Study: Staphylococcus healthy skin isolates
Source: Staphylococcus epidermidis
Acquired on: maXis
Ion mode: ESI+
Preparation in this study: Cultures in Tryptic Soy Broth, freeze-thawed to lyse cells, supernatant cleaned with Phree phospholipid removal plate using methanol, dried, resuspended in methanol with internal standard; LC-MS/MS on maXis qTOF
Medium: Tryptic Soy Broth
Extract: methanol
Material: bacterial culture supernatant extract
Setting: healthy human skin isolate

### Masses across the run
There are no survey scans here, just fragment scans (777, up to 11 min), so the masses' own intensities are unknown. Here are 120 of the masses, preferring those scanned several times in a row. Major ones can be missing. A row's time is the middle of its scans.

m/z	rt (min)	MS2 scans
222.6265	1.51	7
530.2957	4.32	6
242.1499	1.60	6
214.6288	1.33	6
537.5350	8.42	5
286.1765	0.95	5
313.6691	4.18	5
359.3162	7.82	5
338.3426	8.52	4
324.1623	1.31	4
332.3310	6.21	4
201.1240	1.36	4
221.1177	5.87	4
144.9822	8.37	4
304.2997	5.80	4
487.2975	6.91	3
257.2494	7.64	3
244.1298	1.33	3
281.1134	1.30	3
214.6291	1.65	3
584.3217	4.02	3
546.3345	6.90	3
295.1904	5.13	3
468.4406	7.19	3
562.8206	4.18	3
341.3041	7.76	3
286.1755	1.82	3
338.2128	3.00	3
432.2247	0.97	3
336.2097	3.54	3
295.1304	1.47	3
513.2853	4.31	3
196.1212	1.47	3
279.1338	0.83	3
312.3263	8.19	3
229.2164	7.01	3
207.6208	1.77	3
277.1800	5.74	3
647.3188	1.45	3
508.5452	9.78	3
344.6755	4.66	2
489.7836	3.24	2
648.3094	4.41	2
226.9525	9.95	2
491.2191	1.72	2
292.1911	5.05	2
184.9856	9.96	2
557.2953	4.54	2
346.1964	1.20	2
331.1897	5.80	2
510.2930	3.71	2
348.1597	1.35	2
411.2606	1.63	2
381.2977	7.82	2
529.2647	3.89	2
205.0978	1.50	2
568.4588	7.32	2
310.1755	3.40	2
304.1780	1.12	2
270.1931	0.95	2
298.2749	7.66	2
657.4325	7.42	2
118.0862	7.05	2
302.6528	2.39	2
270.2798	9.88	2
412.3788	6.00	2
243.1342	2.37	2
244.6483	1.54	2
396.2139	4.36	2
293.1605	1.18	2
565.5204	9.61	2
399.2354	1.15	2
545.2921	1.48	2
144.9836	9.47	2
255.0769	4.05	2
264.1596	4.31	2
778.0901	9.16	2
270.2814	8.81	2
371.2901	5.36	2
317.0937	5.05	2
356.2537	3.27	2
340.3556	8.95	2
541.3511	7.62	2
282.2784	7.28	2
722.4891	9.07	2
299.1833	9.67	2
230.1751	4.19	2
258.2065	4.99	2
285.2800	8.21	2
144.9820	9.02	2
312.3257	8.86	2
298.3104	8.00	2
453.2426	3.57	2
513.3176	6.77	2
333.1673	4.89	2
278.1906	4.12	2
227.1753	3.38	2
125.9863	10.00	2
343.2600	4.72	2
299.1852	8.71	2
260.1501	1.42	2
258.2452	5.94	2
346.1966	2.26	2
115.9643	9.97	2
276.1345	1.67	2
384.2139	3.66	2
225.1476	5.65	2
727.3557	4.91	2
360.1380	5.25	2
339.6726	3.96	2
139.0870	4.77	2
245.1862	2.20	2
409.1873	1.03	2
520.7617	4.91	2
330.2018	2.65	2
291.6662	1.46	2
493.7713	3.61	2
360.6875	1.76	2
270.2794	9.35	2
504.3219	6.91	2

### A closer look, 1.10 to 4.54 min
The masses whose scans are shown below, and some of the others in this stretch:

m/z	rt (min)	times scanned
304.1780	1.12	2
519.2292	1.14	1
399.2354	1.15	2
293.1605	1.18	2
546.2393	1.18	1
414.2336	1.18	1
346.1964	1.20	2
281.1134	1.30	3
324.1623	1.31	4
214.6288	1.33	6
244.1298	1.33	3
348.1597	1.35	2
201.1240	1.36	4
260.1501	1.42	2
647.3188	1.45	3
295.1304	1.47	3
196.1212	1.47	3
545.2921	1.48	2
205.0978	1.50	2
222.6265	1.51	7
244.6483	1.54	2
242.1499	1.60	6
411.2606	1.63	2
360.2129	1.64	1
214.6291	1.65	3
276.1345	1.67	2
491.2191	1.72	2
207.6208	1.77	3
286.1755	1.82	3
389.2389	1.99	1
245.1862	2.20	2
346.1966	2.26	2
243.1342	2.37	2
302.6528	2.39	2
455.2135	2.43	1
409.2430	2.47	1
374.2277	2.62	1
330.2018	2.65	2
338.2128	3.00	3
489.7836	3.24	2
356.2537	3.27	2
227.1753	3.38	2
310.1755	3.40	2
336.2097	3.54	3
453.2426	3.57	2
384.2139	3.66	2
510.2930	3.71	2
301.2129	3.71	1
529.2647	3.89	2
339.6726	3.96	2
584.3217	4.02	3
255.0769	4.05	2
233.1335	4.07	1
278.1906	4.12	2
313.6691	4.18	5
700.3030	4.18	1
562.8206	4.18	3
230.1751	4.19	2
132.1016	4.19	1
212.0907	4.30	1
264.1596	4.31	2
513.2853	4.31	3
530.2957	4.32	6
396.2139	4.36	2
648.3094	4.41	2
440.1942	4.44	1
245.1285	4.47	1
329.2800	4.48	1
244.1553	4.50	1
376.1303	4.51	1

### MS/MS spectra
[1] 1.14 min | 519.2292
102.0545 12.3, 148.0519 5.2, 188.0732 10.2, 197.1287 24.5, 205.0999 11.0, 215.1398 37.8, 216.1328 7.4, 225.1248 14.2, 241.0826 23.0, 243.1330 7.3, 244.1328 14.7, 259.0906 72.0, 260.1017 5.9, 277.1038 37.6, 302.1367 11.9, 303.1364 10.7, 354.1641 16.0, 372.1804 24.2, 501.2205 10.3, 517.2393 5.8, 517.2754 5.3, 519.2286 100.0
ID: C21H35N4O11+; most likely C21H34N4O11 as [M+H]+. No structure assigned. Likely class: Polypeptides.
Peaks:
519.2286 precursor
501.2205 C21H33N4O10+ (H2O lost)
354.1641 C16H24N3O6+
303.1364 C9H23N2O9+
302.1367 C12H20N3O6+
260.1017 C13H14N3O3+
244.1328 C15H18NO2+
243.1330 C11H19N2O4+
241.0826 C10H13N2O5+
216.1328 C9H18N3O3+
215.1398 C10H19N2O3+
205.0999 C16H13+
197.1287 C10H17N2O2+
102.0545 C4H8NO2+

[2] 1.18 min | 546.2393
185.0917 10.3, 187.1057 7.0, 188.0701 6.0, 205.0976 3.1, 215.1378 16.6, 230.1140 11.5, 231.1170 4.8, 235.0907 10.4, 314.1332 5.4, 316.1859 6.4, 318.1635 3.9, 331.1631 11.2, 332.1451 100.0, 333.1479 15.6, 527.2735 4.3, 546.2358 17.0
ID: C22H36N5O11+; most likely C22H35N5O11 as [M+H]+. No structure assigned. Likely class: Polypeptides.
Peaks:
546.2358 precursor
235.0907 C8H15N2O6+
230.1140 C9H16N3O4+
215.1378 C10H19N2O3+
188.0701 C11H10NO2+
185.0917 C8H13N2O3+
Ranked candidates for C22H35N5O11 [M+H]+:
CC(C)C(NC(=O)C(N)CC(=O)O)C(=O)N1CCCC1C(=O)NC(CO)C(=O)NC(CCC(=O)O)C(=O)O (in silico), p=0.11
CC(C)C(N)C(=O)NC(CC(=O)O)C(=O)N1CCCC1C(=O)NC(CO)C(=O)NC(CCC(=O)O)C(=O)O (in silico), p=0.04
something else, p=0.85

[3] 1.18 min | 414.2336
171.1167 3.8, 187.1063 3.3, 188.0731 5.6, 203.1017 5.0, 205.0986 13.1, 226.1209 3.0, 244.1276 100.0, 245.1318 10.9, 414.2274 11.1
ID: C18H32N5O6+; most likely C18H31N5O6 as [M+H]+. No structure assigned. Likely class: Polypeptides.
Peaks:
203.1017 C8H15N2O4+
Ranked candidates for C18H31N5O6 [M+H]+:
CC(N)C(=O)NC(C(=O)N1CCCC1C(=O)NC(CCC(N)=O)C(=O)O)C(C)C (in silico), p=0.06
CCC(C)C(NC(=O)CN)C(=O)N1CCCC1C(=O)NC(CCC(N)=O)C(=O)O (in silico), p=0.06
CC(C)CC(NC(=O)CN)C(=O)N1CCCC1C(=O)NC(CCC(N)=O)C(=O)O (in silico), p=0.04
something else, p=0.84

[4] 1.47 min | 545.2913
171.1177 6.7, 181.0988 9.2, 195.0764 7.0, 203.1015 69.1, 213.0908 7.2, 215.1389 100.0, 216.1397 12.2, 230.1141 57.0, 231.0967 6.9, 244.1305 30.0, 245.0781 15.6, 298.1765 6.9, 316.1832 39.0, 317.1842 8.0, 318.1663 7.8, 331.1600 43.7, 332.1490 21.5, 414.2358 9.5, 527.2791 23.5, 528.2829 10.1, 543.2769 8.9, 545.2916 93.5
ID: C23H41N6O9+; most likely C23H40N6O9 as [M+H]+. No structure assigned.
Peaks:
545.2916 precursor
527.2791 C23H39N6O8+ (H2O lost)
414.2358 C18H32N5O6+
230.1141 C9H16N3O4+
215.1389 C10H19N2O3+
213.0908 C14H13O2+
195.0764 C9H11N2O3+
171.1177 C13H15+
Ranked candidates for C23H40N6O9 [M+H]+:
CC(C)C(NC(=O)C1CCCN1C(=O)C(NC(=O)C(CCC(N)=O)NC(=O)C(N)C(C)O)C(C)O)C(=O)O (in silico), p=0.11
CCC(C)C(N)C(=O)NC(C(=O)NC(C(=O)NC(CC(N)=O)C(=O)N1CCCC1C(=O)O)C(C)O)C(C)O, p=0.09
something else, p=0.80

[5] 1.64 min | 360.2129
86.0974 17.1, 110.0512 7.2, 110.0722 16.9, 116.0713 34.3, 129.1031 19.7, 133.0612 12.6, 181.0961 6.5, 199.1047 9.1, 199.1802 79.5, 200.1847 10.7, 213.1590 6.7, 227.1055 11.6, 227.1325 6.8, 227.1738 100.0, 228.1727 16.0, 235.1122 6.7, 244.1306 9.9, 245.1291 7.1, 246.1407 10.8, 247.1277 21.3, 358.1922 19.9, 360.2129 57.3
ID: C16H30N3O6+; most likely C16H29N3O6 as [M+H]+. No structure assigned.
Peaks:
360.2129 precursor
247.1277 C10H19N2O5+
245.1291 C14H17N2O2+
228.1727 C11H22N3O2+
227.1738 C12H23N2O2+
227.1055 C15H15O2+
213.1590 C11H21N2O2+
199.1802 C11H23N2O+
181.0961 C9H13N2O2+
133.0612 C4H9N2O3+
129.1031 C6H13N2O+
116.0713 C5H10NO2+
110.0722 C5H8N3+
86.0974 C5H12N+
Ranked candidates for C16H29N3O6 [M+H]+:
Leu-Leu-Asp, CC(C)CC(N)C(=O)NC(CC(C)C)C(=O)NC(CC(=O)O)C(=O)O, p=0.11
Ile-Ile-Asp, CCC(C)C(N)C(=O)NC(C(=O)NC(CC(=O)O)C(=O)O)C(C)CC, p=0.10
Leu-Ile-Asp, CCC(C)C(NC(=O)C(N)CC(C)C)C(=O)NC(CC(=O)O)C(=O)O, p=0.10
Ile-Leu-Asp, CCC(C)C(N)C(=O)NC(CC(C)C)C(=O)NC(CC(=O)O)C(=O)O, p=0.10
something else, p=0.59

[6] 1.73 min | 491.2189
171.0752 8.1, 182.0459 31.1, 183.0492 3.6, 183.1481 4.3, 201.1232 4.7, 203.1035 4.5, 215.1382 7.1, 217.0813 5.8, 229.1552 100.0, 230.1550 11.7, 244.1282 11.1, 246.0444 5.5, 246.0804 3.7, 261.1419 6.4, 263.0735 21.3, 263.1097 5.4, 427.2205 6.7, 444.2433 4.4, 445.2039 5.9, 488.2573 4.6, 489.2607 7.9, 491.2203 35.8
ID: C20H35N4O8S+; most likely C20H34N4O8S as [M+H]+. No structure assigned. Likely class: Polypeptides.
Peaks:
491.2203 precursor
246.0444 C9H12NO5S+
244.1282 C10H18N3O4+
229.1552 C11H21N2O3+
215.1382 C10H19N2O3+
203.1035 C8H15N2O4+
201.1232 C9H17N2O3+
183.1481 C10H19N2O+
171.0752 C7H11N2O3+
Ranked candidates for C20H34N4O8S [M+H]+:
CC(C)CC(NC(=O)C1CCCN1C(=O)C(CC(=O)O)NC(=O)C(N)CCS(C)=O)C(=O)O (in silico), p=0.06
CCC(C)C(NC(=O)C1CCCN1C(=O)C(CCS(C)=O)NC(=O)C(N)CC(=O)O)C(=O)O (in silico), p=0.05
something else, p=0.89

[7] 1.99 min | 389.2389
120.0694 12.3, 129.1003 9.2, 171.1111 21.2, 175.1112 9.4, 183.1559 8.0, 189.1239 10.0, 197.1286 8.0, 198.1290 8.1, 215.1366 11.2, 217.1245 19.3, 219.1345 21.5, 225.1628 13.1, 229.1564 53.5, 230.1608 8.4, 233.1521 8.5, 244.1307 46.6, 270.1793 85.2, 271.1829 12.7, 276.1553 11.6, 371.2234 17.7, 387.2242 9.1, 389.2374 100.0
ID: C17H33N4O6+; most likely C17H32N4O6 as [M+H]+. No structure assigned.
Peaks:
389.2374 precursor
276.1553 C11H22N3O5+
270.1793 C13H24N3O3+
233.1521 C15H21O2+
219.1345 C9H19N2O4+
217.1245 C14H17O2+
215.1366 C10H19N2O3+
198.1290 C14H16N+
197.1286 C10H17N2O2+
189.1239 C8H17N2O3+
175.1112 C12H15O+
171.1111 C8H15N2O2+
129.1003 C6H13N2O+
Ranked candidates for C17H32N4O6 [M+H]+:
CC(N)C(=O)NC(C(=O)NC(C(=O)NC(C(=O)O)C(C)O)C(C)C)C(C)C, p=0.06
CC(C)CC(N)C(=O)NCC(=O)NC(C(=O)NC(C(=O)O)C(C)O)C(C)C (in silico), p=0.04
something else, p=0.90

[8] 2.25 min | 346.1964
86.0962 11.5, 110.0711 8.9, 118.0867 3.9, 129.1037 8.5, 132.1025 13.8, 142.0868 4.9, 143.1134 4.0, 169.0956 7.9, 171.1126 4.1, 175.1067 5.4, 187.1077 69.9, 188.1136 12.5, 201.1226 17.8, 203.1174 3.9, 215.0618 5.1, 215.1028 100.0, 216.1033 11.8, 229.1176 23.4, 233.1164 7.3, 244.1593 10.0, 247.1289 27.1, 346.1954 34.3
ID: C15H28N3O6+; most likely C15H27N3O6 as [M+H]+. No structure assigned. Likely class: Polypeptides.
Peaks:
346.1954 precursor
247.1289 C10H19N2O5+ (C5H9NO lost)
233.1164 C14H17O3+
229.1176 C10H17N2O4+
215.1028 C9H15N2O4+
201.1226 C9H17N2O3+
187.1077 C8H15N2O3+
175.1067 C7H15N2O3+
171.1126 C8H15N2O2+
169.0956 C8H13N2O2+
142.0868 C7H12NO2+
132.1025 C6H14NO2+
129.1037 C6H13N2O+
110.0711 C5H8N3+
86.0962 C5H12N+

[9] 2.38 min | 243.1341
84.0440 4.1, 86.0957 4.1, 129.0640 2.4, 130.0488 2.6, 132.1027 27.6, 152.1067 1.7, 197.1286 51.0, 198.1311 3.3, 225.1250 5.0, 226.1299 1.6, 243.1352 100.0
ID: C11H19N2O4+; most likely C11H18N2O4 as [M+H]+. No structure assigned. Likely class: Carboxylic acids and derivatives.
Peaks:
243.1352 precursor
225.1250 C11H17N2O3+ (H2O lost)
197.1286 C10H17N2O2+ (CH2O2 lost)
132.1027 C6H14NO2+
130.0488 C5H8NO3+
129.0640 C5H9N2O2+
86.0957 C5H12N+
84.0440 C4H6NO+
Ranked candidates for C11H18N2O4 [M+H]+:
Pyroglutamylleucine, CC(C)CC(NC(=O)C1CCC(=O)N1)C(=O)O, p=0.43
PyroglutamylIsoleucine, CCC(C)C(NC(=O)C1CCC(=O)N1)C(=O)O, p=0.09
something else, p=0.48

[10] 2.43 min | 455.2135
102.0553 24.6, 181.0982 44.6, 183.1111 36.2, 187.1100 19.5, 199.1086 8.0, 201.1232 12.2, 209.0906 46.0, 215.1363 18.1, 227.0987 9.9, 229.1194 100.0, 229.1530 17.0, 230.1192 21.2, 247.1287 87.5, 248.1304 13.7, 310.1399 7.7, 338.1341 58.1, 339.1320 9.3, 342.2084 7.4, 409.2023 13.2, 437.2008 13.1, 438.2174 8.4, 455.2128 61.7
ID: The ion is C20H31N4O8+.
Peaks:
455.2128 precursor
437.2008 C20H29N4O7+ (H2O lost)
338.1341 C15H20N3O6+
247.1287 C10H19N2O5+
230.1192 C14H16NO2+
229.1530 C11H21N2O3+
227.0987 C5H15N4O6+
215.1363 C10H19N2O3+
209.0906 C10H13N2O3+
201.1232 C9H17N2O3+
199.1086 C9H15N2O3+
183.1111 C9H15N2O2+
181.0982 C9H13N2O2+
102.0553 C4H8NO2+

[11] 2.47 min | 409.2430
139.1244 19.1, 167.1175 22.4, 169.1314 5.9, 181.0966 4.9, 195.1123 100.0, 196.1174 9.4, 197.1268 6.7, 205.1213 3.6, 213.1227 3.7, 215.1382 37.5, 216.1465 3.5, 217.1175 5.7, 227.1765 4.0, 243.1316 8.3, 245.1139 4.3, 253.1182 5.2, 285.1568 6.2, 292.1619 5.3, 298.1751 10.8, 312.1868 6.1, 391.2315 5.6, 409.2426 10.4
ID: C20H33N4O5+; most likely C20H32N4O5 as [M+H]+. No structure assigned.
Peaks:
409.2426 precursor
391.2315 C20H31N4O4+ (H2O lost)
298.1751 C14H24N3O4+
292.1619 C15H22N3O3+
253.1182 C12H17N2O4+
245.1139 C10H17N2O5+
243.1316 C11H19N2O4+
217.1175 C9H17N2O4+
215.1382 C10H19N2O3+
197.1268 C10H17N2O2+
195.1123 C10H15N2O2+
181.0966 C9H13N2O2+
169.1314 C9H17N2O+
167.1175 C9H15N2O+
139.1244 C8H15N2+

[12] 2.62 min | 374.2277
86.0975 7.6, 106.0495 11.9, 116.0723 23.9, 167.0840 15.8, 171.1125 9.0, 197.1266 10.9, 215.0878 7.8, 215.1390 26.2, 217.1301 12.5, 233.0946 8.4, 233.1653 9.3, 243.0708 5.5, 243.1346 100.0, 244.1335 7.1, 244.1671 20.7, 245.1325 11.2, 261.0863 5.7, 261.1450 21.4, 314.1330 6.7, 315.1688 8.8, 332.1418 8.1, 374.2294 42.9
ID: C17H32N3O6+; most likely C17H31N3O6 as [M+H]+. No structure assigned.
Peaks:
374.2294 precursor
261.1450 C11H21N2O5+
244.1335 C15H18NO2+
243.1346 C11H19N2O4+
233.1653 C14H21N2O+
215.1390 C10H19N2O3+
197.1266 C10H17N2O2+
171.1125 C8H15N2O2+
167.0840 C13H11+
116.0723 C5H10NO2+
106.0495 C3H8NO3+
86.0975 C5H12N+

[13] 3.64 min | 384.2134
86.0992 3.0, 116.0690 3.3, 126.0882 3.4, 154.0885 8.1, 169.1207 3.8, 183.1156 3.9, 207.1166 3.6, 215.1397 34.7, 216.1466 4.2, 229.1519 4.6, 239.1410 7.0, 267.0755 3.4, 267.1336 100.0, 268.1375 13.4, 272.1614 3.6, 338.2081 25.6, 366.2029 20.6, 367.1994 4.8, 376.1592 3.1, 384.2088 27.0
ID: C18H30N3O6+; most likely C18H29N3O6 as [M+H]+. No structure assigned.
Peaks:
384.2088 precursor
366.2029 C18H28N3O5+ (H2O lost)
338.2081 C17H28N3O4+ (CH2O2 lost)
267.1336 C13H19N2O4+
229.1519 C11H21N2O3+
215.1397 C10H19N2O3+

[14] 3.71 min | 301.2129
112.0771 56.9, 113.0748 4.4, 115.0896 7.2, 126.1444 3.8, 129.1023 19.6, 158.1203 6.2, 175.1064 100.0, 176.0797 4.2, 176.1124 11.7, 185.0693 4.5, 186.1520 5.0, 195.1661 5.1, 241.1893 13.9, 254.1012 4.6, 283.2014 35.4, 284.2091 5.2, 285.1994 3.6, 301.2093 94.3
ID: C15H29N2O4+; most likely C15H28N2O4 as [M+H]+. No structure assigned. Likely class: Carboxylic acids and derivatives.
Peaks:
301.2093 precursor
283.2014 C15H27N2O3+ (H2O lost)
241.1893 C13H25N2O2+ (C2H4O2 lost)
175.1064 C7H15N2O3+
129.1023 C6H13N2O+
112.0771 C6H10NO+
Ranked candidates for C15H28N2O4 [M+H]+:
CCCCCCCC(=O)NC(CCCNC(C)=O)C(=O)O (in silico), p=0.12
CCCCCCCC(=O)NCCCC(NC(C)=O)C(=O)O (in silico), p=0.10
something else, p=0.78

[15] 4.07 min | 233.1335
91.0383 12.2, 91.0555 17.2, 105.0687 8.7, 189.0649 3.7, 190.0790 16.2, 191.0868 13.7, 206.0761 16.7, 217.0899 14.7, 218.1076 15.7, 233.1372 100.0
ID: Mass differences fit C3H6 to 191.0868. Formula: undetermined. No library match.

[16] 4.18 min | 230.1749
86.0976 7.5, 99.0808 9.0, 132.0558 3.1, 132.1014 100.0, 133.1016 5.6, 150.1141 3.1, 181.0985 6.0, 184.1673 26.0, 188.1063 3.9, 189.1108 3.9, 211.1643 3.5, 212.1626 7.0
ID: C12H24NO3+; most likely C12H23NO3 as [M+H]+. No structure assigned. Likely class: Carboxylic acids and derivatives.
Peaks:
212.1626 C12H22NO2+ (H2O lost)
184.1673 C11H22NO+ (CH2O2 lost)
133.1016 C10H13+
132.1014 C6H14NO2+ (C6H10O lost)
99.0808 C6H11O+
86.0976 C5H12N+

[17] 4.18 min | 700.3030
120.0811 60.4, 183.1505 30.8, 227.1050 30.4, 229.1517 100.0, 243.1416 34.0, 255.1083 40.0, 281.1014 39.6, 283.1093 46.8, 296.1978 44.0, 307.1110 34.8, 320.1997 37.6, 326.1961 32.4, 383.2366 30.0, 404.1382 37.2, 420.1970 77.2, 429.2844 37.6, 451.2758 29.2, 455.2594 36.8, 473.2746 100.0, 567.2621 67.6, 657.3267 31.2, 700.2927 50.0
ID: Low-mass fragments fit 120.0811 C8H10N+. Formula: undetermined. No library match.

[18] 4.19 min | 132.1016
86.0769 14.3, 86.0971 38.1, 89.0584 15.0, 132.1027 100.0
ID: C6H14NO2+; most likely C6H13NO2 as [M+H]+. No structure assigned. Likely class: Carboxylic acids and derivatives.
Peaks:
132.1027 precursor
89.0584 C4H9O2+ (C2H5N lost)
86.0971 C5H12N+ (CH2O2 lost)

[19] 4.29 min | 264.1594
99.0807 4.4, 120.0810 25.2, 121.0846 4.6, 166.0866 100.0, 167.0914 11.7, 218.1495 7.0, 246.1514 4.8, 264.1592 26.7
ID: Level 3: C15H21NO3 | [M+H]+ | Phe-C6:0 or isomer | CCCCCC(=O)NC(Cc1ccccc1)C(=O)O.
Peaks:
264.1592 precursor
166.0866 C9H12NO2+ (C6H10O lost)
120.0810 C8H10N+
99.0807 C6H11O+

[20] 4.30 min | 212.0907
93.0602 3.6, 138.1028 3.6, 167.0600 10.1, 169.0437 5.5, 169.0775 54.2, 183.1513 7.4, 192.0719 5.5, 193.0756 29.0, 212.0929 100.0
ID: Likely calcium adduct ion: CaC10H20S+.

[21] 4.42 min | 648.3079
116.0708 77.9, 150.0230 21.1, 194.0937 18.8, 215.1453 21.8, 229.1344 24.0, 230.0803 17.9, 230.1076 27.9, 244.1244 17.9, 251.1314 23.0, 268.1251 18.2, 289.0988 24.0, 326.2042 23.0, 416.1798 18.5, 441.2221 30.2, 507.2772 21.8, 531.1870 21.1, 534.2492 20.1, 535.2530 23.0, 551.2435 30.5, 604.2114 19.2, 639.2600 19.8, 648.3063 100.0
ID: C31H43N7NaO7+; most likely C31H43N7O7 as [M+Na]+. No structure assigned. Another ion of the same compound would help confirm this.
Peaks:
648.3063 precursor
531.1870 C26H28N4NaO7+
251.1314 C15H15N4+
229.1344 C14H17N2O+
116.0708 C5H10NO2+

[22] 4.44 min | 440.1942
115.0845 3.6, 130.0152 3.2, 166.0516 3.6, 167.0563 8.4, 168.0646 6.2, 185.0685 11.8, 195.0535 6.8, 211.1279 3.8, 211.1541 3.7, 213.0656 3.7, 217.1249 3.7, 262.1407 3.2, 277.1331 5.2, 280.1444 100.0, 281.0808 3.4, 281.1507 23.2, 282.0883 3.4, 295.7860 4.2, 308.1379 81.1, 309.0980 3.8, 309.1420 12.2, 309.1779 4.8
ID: C22H26N5O5+; most likely C22H25N5O5 as [M+H]+. No structure assigned. A better scan would help confirm this.
Peaks:
280.1444 C17H18N3O+
277.1331 C18H17N2O+
168.0646 C8H10NO3+
167.0563 C6H7N4O2+
Ranked candidates for C22H25N5O5 [M+H]+:
CC(C)CC(NC(=O)c1cc2c(cn1)[nH]c1ccccc12)C(=O)NC(CC(N)=O)C(=O)O (in silico), p=0.13
something else, p=0.87

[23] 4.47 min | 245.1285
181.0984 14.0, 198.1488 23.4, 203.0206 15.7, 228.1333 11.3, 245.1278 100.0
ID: Tentative composition C14H17N2O2+.

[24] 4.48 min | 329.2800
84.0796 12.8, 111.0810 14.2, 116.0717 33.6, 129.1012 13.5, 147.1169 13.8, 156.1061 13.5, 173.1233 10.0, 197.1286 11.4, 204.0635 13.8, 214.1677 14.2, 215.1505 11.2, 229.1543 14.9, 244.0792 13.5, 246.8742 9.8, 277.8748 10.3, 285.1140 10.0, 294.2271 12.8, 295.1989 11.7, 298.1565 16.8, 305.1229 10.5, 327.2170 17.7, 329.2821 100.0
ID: Tentative composition C18H37N2O3+. A better scan would help confirm this.

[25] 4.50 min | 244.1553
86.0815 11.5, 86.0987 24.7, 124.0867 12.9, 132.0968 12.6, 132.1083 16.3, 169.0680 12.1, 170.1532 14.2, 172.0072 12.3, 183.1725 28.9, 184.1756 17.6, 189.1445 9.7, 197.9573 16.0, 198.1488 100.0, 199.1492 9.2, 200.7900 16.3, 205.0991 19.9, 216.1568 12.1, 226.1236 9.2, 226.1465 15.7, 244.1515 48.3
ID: Tentative composition C12H22NO4+.

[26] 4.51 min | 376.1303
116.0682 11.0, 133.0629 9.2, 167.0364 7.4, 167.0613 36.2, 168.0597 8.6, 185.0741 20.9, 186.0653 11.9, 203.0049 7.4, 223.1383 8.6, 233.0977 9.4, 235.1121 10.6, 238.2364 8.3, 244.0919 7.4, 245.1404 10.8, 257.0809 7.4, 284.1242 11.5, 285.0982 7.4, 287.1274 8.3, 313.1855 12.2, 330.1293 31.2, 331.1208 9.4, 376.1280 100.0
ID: Mass differences fit C5H8O4 to 244.0919, C2H8NO4P to 235.1121. Tentative formulas, best first: C18H22N3O4S+ 0.35. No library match.

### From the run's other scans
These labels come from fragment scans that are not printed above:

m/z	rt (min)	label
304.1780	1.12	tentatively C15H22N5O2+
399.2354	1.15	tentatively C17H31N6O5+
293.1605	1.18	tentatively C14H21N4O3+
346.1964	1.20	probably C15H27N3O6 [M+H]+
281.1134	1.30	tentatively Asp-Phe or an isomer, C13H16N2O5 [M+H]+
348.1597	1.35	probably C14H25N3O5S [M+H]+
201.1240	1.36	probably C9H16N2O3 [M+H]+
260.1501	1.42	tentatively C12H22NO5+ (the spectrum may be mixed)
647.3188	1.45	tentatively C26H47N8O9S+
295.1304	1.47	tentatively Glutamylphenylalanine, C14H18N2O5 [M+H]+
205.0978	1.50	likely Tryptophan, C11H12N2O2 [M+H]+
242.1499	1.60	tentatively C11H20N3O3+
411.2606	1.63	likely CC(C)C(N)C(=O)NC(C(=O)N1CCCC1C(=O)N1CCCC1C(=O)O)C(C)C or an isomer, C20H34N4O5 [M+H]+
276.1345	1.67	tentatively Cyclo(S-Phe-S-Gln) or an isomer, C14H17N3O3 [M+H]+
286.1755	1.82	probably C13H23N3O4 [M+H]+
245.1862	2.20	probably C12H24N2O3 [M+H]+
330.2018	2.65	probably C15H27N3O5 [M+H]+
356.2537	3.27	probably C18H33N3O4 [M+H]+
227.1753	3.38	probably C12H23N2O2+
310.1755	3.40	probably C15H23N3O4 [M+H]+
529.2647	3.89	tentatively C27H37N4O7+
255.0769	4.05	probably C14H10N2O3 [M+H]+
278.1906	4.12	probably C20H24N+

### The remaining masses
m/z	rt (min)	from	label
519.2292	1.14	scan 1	probably C21H34N4O11 [M+H]+
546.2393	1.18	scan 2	probably C22H35N5O11 [M+H]+
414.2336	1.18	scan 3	probably C18H31N5O6 [M+H]+
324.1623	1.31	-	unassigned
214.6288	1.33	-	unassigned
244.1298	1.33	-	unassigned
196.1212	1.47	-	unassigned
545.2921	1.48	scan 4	probably C23H40N6O9 [M+H]+
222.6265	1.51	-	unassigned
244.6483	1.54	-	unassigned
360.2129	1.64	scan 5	probably C16H29N3O6 [M+H]+
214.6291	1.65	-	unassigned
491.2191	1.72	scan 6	probably C20H34N4O8S [M+H]+
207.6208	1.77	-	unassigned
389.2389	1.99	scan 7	probably C17H32N4O6 [M+H]+
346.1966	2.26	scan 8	probably C15H27N3O6 [M+H]+
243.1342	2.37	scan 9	probably C11H18N2O4 [M+H]+
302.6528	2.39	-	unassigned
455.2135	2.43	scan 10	C20H31N4O8+
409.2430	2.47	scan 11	probably C20H32N4O5 [M+H]+
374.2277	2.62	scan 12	probably C17H31N3O6 [M+H]+
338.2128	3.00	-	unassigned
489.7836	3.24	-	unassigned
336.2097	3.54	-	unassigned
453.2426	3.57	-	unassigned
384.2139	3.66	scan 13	probably C18H29N3O6 [M+H]+
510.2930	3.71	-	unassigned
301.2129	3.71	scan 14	probably C15H28N2O4 [M+H]+
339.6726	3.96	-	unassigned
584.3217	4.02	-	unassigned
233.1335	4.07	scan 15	unassigned
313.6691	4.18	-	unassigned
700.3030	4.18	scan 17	unassigned
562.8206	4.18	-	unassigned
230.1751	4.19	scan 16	probably C12H23NO3 [M+H]+
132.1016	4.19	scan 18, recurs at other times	probably C6H13NO2 [M+H]+ (perhaps background, or a peak's tail)
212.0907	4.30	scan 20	probably a calcium adduct ion
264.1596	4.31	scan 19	tentatively Phe-C6:0 or an isomer, C15H21NO3 [M+H]+
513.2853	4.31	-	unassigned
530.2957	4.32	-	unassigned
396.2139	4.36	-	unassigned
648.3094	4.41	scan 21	probably C31H43N7O7 [M+Na]+
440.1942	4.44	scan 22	probably C22H25N5O5 [M+H]+
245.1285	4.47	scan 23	tentatively C14H17N2O2+
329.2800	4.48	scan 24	tentatively C18H37N2O3+
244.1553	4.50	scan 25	tentatively C12H22NO4+
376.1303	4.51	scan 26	unassigned